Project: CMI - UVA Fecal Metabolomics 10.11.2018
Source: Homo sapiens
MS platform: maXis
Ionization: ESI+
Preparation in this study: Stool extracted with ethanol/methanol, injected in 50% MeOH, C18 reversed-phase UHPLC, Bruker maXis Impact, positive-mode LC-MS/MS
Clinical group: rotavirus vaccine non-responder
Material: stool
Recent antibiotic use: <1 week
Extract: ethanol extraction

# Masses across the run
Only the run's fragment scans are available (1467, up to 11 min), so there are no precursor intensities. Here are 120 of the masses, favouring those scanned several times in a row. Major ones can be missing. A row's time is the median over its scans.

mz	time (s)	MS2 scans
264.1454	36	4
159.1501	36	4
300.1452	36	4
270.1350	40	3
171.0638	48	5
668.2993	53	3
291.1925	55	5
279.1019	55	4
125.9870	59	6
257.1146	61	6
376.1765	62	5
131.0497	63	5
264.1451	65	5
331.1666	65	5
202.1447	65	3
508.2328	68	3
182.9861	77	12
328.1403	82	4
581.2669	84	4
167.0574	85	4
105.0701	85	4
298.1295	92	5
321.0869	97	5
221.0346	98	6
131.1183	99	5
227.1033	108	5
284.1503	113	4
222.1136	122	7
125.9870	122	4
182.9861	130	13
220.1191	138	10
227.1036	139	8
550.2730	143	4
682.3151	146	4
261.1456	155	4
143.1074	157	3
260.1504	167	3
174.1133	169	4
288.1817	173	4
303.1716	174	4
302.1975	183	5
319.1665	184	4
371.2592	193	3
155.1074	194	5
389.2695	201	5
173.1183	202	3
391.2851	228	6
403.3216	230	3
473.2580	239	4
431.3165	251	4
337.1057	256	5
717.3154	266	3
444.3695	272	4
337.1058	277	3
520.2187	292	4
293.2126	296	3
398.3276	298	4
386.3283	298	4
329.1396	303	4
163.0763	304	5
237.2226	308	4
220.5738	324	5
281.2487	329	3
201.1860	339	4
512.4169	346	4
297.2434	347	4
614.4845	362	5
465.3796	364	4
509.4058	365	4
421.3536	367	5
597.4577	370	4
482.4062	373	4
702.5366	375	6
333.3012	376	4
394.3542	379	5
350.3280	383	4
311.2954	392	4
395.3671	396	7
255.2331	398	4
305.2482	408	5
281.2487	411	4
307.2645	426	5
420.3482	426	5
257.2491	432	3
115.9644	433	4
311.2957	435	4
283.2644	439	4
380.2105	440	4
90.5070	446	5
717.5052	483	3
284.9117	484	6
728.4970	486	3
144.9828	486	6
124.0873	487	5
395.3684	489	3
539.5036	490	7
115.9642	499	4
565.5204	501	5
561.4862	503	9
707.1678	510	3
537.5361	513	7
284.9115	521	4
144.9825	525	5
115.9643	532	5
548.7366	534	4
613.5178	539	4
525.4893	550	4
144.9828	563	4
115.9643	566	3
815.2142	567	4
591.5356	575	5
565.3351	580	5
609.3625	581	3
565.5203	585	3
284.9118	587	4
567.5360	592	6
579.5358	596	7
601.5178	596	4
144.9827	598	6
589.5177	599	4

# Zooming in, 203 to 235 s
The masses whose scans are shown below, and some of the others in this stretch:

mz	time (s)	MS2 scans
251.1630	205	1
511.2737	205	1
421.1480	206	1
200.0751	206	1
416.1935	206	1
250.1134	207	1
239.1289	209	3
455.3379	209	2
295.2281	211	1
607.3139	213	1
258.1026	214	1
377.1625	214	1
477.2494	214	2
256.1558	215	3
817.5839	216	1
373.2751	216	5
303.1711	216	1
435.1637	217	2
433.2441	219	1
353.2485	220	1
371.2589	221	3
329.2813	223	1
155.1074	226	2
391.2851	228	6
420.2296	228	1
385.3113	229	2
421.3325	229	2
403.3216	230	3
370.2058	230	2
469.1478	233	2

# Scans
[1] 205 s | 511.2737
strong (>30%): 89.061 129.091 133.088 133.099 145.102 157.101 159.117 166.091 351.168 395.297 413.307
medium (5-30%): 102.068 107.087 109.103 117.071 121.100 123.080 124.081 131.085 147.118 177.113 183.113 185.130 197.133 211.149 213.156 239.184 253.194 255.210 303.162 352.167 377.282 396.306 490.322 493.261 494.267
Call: Ion formula probably C27H43O7S+.

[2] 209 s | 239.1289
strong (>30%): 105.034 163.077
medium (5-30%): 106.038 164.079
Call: C13H19O4+; most likely C13H18O4 as [M+H]+. No structure assigned. Confidence 1.00.
Assigned peaks:
  m/z 105.034 C7H5O+
  m/z 163.077 C10H11O2+

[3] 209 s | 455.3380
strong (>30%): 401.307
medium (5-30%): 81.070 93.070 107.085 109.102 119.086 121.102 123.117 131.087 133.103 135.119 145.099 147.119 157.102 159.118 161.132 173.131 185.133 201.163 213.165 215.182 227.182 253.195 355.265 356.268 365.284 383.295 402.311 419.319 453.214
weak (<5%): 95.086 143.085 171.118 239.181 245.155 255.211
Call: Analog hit: Latimerol | CC(CCCC(CO)CO)C1CCC2C3C(O)CC4CC(O)CCC4(C)C3CC(O)C12C | [M+H]+ | delta +1.9793 | +O -CH2. That gives C26H46O6 ([M+H]+). The scaffold is a hypothesis.
Assigned peaks:
  m/z 95.086 C7H11+
  m/z 107.085 C8H11+
  m/z 109.102 C8H13+
  m/z 119.086 C9H11+
  m/z 121.102 C9H13+
  m/z 123.117 C9H15+
  m/z 131.087 C10H11+
  m/z 133.103 C10H13+
  m/z 157.102 C12H13+
  m/z 159.118 C12H15+
  m/z 161.132 C12H17+
  m/z 171.118 C13H15+
  m/z 185.133 C14H17+
  m/z 213.165 C16H21+
  m/z 383.295 C26H39O2+
  m/z 401.307 C26H41O3+
  m/z 419.319 C26H43O4+

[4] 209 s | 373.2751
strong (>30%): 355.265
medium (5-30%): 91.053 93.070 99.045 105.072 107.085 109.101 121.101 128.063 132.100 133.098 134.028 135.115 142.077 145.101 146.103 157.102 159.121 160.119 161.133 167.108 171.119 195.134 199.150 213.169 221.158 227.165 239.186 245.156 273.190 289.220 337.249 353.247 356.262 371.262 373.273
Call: The ion is C24H37O3+. Confidence 1.00.
Assigned peaks:
  m/z 93.070 C7H9+
  m/z 99.045 C5H7O2+
  m/z 107.085 C8H11+
  m/z 109.101 C8H13+
  m/z 121.101 C9H13+
  m/z 145.101 C11H13+
  m/z 157.102 C12H13+
  m/z 161.133 C12H17+
  m/z 199.150 C15H19+
  m/z 227.165 C13H23O3+
  m/z 245.156 C16H21O2+
  m/z 355.265 C24H35O2+
  m/z 373.273 C24H37O3+ precursor

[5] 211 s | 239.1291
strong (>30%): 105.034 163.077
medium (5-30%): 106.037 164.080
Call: C13H19O4+; most likely C13H18O4 as [M+H]+. No structure assigned. Confidence 1.00. Likely class: Benzene and substituted derivatives.
Assigned peaks:
  m/z 105.034 C7H5O+
  m/z 163.077 C10H11O2+

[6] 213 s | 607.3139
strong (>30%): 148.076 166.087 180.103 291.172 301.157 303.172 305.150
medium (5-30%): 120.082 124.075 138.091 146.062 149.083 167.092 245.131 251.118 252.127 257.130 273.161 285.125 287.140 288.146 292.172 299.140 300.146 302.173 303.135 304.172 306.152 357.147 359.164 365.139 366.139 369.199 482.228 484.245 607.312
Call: C33H43N4O7+; most likely C33H42N4O7 as [M+H]+. No structure assigned. Confidence 0.93. Likely class: Tetrapyrroles and derivatives.
Assigned peaks:
  m/z 120.082 C8H10N+
  m/z 138.091 C8H12NO+
  m/z 148.076 C9H10NO+
  m/z 149.083 C7H9N4+
  m/z 166.087 C9H12NO2+
  m/z 180.103 C10H14NO2+
  m/z 245.131 C14H17N2O2+
  m/z 251.118 C16H15N2O+
  m/z 257.130 C15H17N2O2+
  m/z 273.161 C16H21N2O2+
  m/z 285.125 C16H17N2O3+
  m/z 287.140 C16H19N2O3+
  m/z 291.172 C16H23N2O3+
  m/z 299.140 C17H19N2O3+
  m/z 300.146 C14H22NO6+
  m/z 301.157 C17H21N2O3+
  m/z 302.173 C13H24N3O5+
  m/z 303.135 C16H19N2O4+
  m/z 303.172 C17H23N2O3+
  m/z 304.172 C21H22NO+
  m/z 305.150 C16H21N2O4+
  m/z 357.147 C19H21N2O5+
  m/z 365.139 C22H21O5+
  m/z 369.199 C25H25N2O+
  m/z 484.245 C26H34N3O6+
  m/z 607.312 C33H43N4O7+ precursor

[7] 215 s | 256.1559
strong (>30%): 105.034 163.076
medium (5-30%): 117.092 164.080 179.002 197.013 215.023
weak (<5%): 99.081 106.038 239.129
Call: C13H22NO4+; most likely C13H18O4 as [M+NH4]+. No structure assigned. Confidence 1.00.
Assigned peaks:
  m/z 105.034 C7H5O+
  m/z 117.092 C6H13O2+
  m/z 163.076 C10H11O2+
  m/z 239.129 C13H19O4+
Possible structures for C13H18O4 [M+NH4]+ (probability):
  1-(2-hydroxypropoxy)propan-2-yl benzoate, CC(O)COCC(C)OC(=O)c1ccccc1 0.28
  1-(1-hydroxypropan-2-yloxy)propan-2-yl benzoate, CC(CO)OCC(C)OC(=O)c1ccccc1 0.09
  2-(2-hydroxypropoxy)propyl benzoate, CC(O)COC(C)COC(=O)c1ccccc1 0.07
  2-(1-hydroxypropan-2-yloxy)propyl benzoate, CC(CO)OC(C)COC(=O)c1ccccc1 0.03
  not listed 0.53

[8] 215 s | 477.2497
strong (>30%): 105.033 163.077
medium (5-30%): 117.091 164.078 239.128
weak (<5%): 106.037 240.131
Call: Comes out with scan 7, and the two masses fit one molecule, C13H18O4, as [M+NH4]+ there and [2M+H]+ here. That would make the ion C26H37O8+.
Assigned peaks:
  m/z 105.033 C7H5O+
  m/z 117.091 C6H13O2+
  m/z 163.077 C10H11O2+
  m/z 239.128 C13H19O4+

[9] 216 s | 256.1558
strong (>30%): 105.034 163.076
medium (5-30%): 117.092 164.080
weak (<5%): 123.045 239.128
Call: C13H22NO4+; most likely C13H18O4 as [M+NH4]+. No structure assigned. Confidence 0.97.
Assigned peaks:
  m/z 105.034 C7H5O+
  m/z 117.092 C6H13O2+
  m/z 163.076 C10H11O2+
Possible structures for C13H18O4 [M+NH4]+ (probability):
  1-(2-hydroxypropoxy)propan-2-yl benzoate, CC(O)COCC(C)OC(=O)c1ccccc1 0.28
  1-(1-hydroxypropan-2-yloxy)propan-2-yl benzoate, CC(CO)OCC(C)OC(=O)c1ccccc1 0.09
  2-(2-hydroxypropoxy)propyl benzoate, CC(O)COC(C)COC(=O)c1ccccc1 0.07
  2-(1-hydroxypropan-2-yloxy)propyl benzoate, CC(CO)OC(C)COC(=O)c1ccccc1 0.03
  not listed 0.53

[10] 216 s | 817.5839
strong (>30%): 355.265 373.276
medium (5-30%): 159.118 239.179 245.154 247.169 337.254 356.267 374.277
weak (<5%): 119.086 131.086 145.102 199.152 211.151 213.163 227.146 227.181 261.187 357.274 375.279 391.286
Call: The ion is C48H81O10+. Confidence 1.00.
Assigned peaks:
  m/z 119.086 C9H11+
  m/z 131.086 C10H11+
  m/z 145.102 C11H13+
  m/z 159.118 C12H15+
  m/z 239.179 C18H23+
  m/z 245.154 C16H21O2+
  m/z 337.254 C24H33O+
  m/z 355.265 C24H35O2+
  m/z 373.276 C24H37O3+

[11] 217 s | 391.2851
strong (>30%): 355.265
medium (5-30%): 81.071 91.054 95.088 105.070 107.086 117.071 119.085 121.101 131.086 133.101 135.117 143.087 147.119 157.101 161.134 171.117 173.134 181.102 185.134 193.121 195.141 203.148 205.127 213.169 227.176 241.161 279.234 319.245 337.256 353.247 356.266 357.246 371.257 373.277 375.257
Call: The ion is C24H39O4+. Confidence 1.00. Likely class: Steroids and steroid derivatives.
Assigned peaks:
  m/z 81.071 C6H9+
  m/z 91.054 C7H7+
  m/z 105.070 C8H9+
  m/z 107.086 C8H11+
  m/z 117.071 C9H9+
  m/z 119.085 C9H11+
  m/z 121.101 C9H13+
  m/z 131.086 C10H11+
  m/z 133.101 C10H13+
  m/z 135.117 C10H15+
  m/z 157.101 C12H13+
  m/z 161.134 C12H17+
  m/z 171.117 C13H15+
  m/z 181.102 C14H13+
  m/z 185.134 C14H17+
  m/z 279.234 C18H31O2+
  m/z 319.245 C24H31+
  m/z 337.256 C24H33O+
  m/z 355.265 C24H35O2+
  m/z 357.246 C23H33O3+
  m/z 373.277 C24H37O3+

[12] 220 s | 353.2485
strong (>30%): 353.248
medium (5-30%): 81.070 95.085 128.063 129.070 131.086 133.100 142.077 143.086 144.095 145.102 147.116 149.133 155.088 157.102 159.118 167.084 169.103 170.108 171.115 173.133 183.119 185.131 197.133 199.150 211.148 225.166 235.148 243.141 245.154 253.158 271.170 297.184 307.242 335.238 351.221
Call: The ion is C24H33O2+. Confidence 1.00.
Assigned peaks:
  m/z 81.070 C6H9+
  m/z 95.085 C7H11+
  m/z 128.063 C10H8+•
  m/z 129.070 C10H9+
  m/z 131.086 C10H11+
  m/z 143.086 C11H11+
  m/z 144.095 C11H12+•
  m/z 145.102 C11H13+
  m/z 149.133 C11H17+
  m/z 157.102 C12H13+
  m/z 159.118 C12H15+
  m/z 173.133 C13H17+
  m/z 197.133 C15H17+
  m/z 199.150 C15H19+
  m/z 211.148 C16H19+
  m/z 235.148 C18H19+
  m/z 245.154 C16H21O2+
  m/z 271.170 C18H23O2+
  m/z 307.242 C23H31+
  m/z 335.238 C24H31O+
  m/z 353.248 C24H33O2+ precursor

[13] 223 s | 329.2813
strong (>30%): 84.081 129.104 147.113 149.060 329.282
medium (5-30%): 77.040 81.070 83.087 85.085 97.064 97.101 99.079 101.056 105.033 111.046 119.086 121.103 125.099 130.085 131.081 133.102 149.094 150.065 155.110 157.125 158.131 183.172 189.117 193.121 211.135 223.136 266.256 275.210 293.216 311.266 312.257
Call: [M+H]+ of C18H36N2O3; a weak lead is Lys-C12:0, CCCCCCCCCCCC(=O)NC(CCCCN)C(=O)O or something close to it. Confidence 0.58. Likely class: Carboxylic acids and derivatives.
Assigned peaks:
  m/z 77.040 C6H5+
  m/z 81.070 C6H9+
  m/z 84.081 C5H10N+
  m/z 97.101 C7H13+
  m/z 105.033 C7H5O+
  m/z 119.086 C9H11+
  m/z 129.104 C6H13N2O+
  m/z 131.081 C5H11N2O2+
  m/z 133.102 C10H13+
  m/z 147.113 C6H15N2O2+
  m/z 149.060 C9H9O2+
  m/z 149.094 C5H13N2O3+
  m/z 329.282 C18H37N2O3+ precursor
Possible structures for C18H36N2O3 [M+H]+ (probability):
  Lys-C12:0, CCCCCCCCCCCC(=O)NC(CCCCN)C(=O)O 0.15
  Lauroyl Lysine, CCCCCCCCCCCC(=O)NCCCCC(N)C(=O)O 0.08
  not listed 0.77

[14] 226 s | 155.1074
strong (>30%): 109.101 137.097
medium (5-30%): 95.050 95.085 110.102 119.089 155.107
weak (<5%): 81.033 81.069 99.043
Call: C9H15O2+; most likely C9H14O2 as [M+H]+. No structure assigned. Confidence 0.98.
Assigned peaks:
  m/z 81.033 C5H5O+
  m/z 95.050 C6H7O+
  m/z 109.101 C8H13+
  m/z 137.097 C9H13O+
  m/z 155.107 C9H15O2+ precursor
Possible structures for C9H14O2 [M+H]+ (probability):
  2-nonen-4-olide, CCCCCC1C=CC(=O)O1 0.43
  2-butan-2-yl-2,3-dihydropyran-6-one, CCC(C)C1CC=CC(=O)O1 0.05
  2-butyl-3-methyl-2H-furan-5-one, CCCCC1OC(=O)C=C1C 0.03
  not listed 0.49

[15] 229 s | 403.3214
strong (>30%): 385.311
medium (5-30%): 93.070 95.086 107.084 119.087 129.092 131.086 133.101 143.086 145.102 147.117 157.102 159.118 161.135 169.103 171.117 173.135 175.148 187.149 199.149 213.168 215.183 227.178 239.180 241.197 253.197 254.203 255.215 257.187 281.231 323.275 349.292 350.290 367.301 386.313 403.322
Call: The ion is C26H43O3+. Confidence 1.00.
Assigned peaks:
  m/z 93.070 C7H9+
  m/z 95.086 C7H11+
  m/z 119.087 C9H11+
  m/z 129.092 C7H13O2+
  m/z 131.086 C10H11+
  m/z 143.086 C11H11+
  m/z 145.102 C11H13+
  m/z 147.117 C11H15+
  m/z 157.102 C12H13+
  m/z 159.118 C12H15+
  m/z 171.117 C13H15+
  m/z 175.148 C13H19+
  m/z 187.149 C14H19+
  m/z 199.149 C15H19+
  m/z 241.197 C18H25+
  m/z 323.275 C24H35+
  m/z 349.292 C26H37+
  m/z 367.301 C26H39O+
  m/z 385.311 C26H41O2+
  m/z 403.322 C26H43O3+ precursor

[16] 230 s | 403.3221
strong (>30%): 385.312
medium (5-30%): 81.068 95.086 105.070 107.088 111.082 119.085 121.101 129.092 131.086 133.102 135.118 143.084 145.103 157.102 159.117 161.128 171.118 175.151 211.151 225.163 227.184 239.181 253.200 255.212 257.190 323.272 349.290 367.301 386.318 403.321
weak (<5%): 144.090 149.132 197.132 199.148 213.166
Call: The ion is C26H43O3+. Confidence 1.00.
Assigned peaks:
  m/z 95.086 C7H11+
  m/z 105.070 C8H9+
  m/z 111.082 C7H11O+
  m/z 119.085 C9H11+
  m/z 121.101 C9H13+
  m/z 129.092 C7H13O2+
  m/z 131.086 C10H11+
  m/z 133.102 C10H13+
  m/z 135.118 C10H15+
  m/z 145.103 C11H13+
  m/z 157.102 C12H13+
  m/z 159.117 C12H15+
  m/z 171.118 C13H15+
  m/z 199.148 C15H19+
  m/z 255.212 C19H27+
  m/z 257.190 C18H25O+
  m/z 349.290 C26H37+
  m/z 367.301 C26H39O+
  m/z 385.312 C26H41O2+
  m/z 403.321 C26H43O3+ precursor

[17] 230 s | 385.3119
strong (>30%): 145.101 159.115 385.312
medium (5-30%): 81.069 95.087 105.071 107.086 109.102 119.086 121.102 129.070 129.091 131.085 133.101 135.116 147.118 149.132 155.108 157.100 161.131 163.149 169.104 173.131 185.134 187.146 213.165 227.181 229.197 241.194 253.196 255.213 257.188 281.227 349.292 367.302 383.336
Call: The ion is C26H41O2+. Confidence 1.00. Likely class: Steroids and steroid derivatives.
Assigned peaks:
  m/z 95.087 C7H11+
  m/z 105.071 C8H9+
  m/z 107.086 C8H11+
  m/z 109.102 C8H13+
  m/z 119.086 C9H11+
  m/z 121.102 C9H13+
  m/z 129.070 C10H9+
  m/z 129.091 C7H13O2+
  m/z 131.085 C10H11+
  m/z 133.101 C10H13+
  m/z 145.101 C11H13+
  m/z 147.118 C11H15+
  m/z 149.132 C11H17+
  m/z 155.108 C9H15O2+
  m/z 163.149 C12H19+
  m/z 185.134 C14H17+
  m/z 213.165 C16H21+
  m/z 227.181 C17H23+
  m/z 229.197 C17H25+
  m/z 253.196 C19H25+
  m/z 255.213 C19H27+
  m/z 281.227 C21H29+
  m/z 349.292 C26H37+
  m/z 367.302 C26H39O+
  m/z 385.312 C26H41O2+ precursor

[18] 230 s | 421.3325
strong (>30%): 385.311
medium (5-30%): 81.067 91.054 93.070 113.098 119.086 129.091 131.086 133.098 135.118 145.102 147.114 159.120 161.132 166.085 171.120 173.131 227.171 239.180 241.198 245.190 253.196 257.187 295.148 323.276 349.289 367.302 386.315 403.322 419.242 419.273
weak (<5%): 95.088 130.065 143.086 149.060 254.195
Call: The ion is C26H45O4+. Confidence 1.00.
Assigned peaks:
  m/z 91.054 C7H7+
  m/z 93.070 C7H9+
  m/z 119.086 C9H11+
  m/z 129.091 C7H13O2+
  m/z 131.086 C10H11+
  m/z 135.118 C10H15+
  m/z 143.086 C11H11+
  m/z 145.102 C11H13+
  m/z 149.060 C9H9O2+
  m/z 245.190 C17H25O+
  m/z 323.276 C24H35+
  m/z 349.289 C26H37+
  m/z 367.302 C26H39O+
  m/z 385.311 C26H41O2+
  m/z 403.322 C26H43O3+

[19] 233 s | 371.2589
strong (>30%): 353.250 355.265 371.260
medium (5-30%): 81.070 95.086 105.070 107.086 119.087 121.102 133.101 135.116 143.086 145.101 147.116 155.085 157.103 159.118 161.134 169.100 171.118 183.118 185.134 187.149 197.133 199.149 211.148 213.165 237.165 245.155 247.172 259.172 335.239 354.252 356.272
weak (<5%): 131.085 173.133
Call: The ion is C24H35O3+. Confidence 1.00.
Assigned peaks:
  m/z 81.070 C6H9+
  m/z 95.086 C7H11+
  m/z 105.070 C8H9+
  m/z 107.086 C8H11+
  m/z 121.102 C9H13+
  m/z 133.101 C10H13+
  m/z 143.086 C11H11+
  m/z 145.101 C11H13+
  m/z 155.085 C12H11+
  m/z 159.118 C12H15+
  m/z 161.134 C12H17+
  m/z 171.118 C13H15+
  m/z 173.133 C13H17+
  m/z 183.118 C14H15+
  m/z 185.134 C14H17+
  m/z 187.149 C14H19+
  m/z 197.133 C15H17+
  m/z 199.149 C15H19+
  m/z 211.148 C16H19+
  m/z 213.165 C16H21+
  m/z 237.165 C18H21+
  m/z 245.155 C16H21O2+
  m/z 335.239 C24H31O+
  m/z 353.250 C24H33O2+
  m/z 371.260 C24H35O3+ precursor

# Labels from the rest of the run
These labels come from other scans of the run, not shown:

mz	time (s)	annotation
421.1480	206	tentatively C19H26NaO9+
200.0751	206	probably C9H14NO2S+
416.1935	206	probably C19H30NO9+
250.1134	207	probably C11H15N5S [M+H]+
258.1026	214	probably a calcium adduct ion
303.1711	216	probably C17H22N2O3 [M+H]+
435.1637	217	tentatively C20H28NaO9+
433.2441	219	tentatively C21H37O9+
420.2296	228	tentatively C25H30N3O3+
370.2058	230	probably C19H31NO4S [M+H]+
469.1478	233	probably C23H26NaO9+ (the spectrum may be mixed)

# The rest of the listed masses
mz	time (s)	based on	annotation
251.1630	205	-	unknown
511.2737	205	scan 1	tentatively C27H43O7S+
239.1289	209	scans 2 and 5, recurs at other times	probably C13H18O4 [M+H]+ (perhaps background, or a peak's tail)
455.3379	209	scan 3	probably C26H46O6 [M+H]+
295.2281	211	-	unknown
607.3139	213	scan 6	probably C33H42N4O7 [M+H]+
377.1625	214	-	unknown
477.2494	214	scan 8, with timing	probably [2M+H]+ of the molecule that gives 256.1558 (C13H18O4)
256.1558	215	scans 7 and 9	probably C13H18O4 [M+NH4]+
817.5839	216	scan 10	C48H81O10+
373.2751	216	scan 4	C24H37O3+
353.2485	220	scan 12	C24H33O2+
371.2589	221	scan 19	C24H35O3+
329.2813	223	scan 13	tentatively Lys-C12:0 or an isomer, C18H36N2O3 [M+H]+
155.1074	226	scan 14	probably C9H14O2 [M+H]+
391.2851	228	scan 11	C24H39O4+
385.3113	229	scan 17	C26H41O2+
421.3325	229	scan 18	C26H45O4+
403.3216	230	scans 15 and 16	C26H43O3+

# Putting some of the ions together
- At 215 s, 2 masses probably come from one molecule, C13H18O4: 256.1558 [M+NH4]+ and 477.2494 [2M+H]+.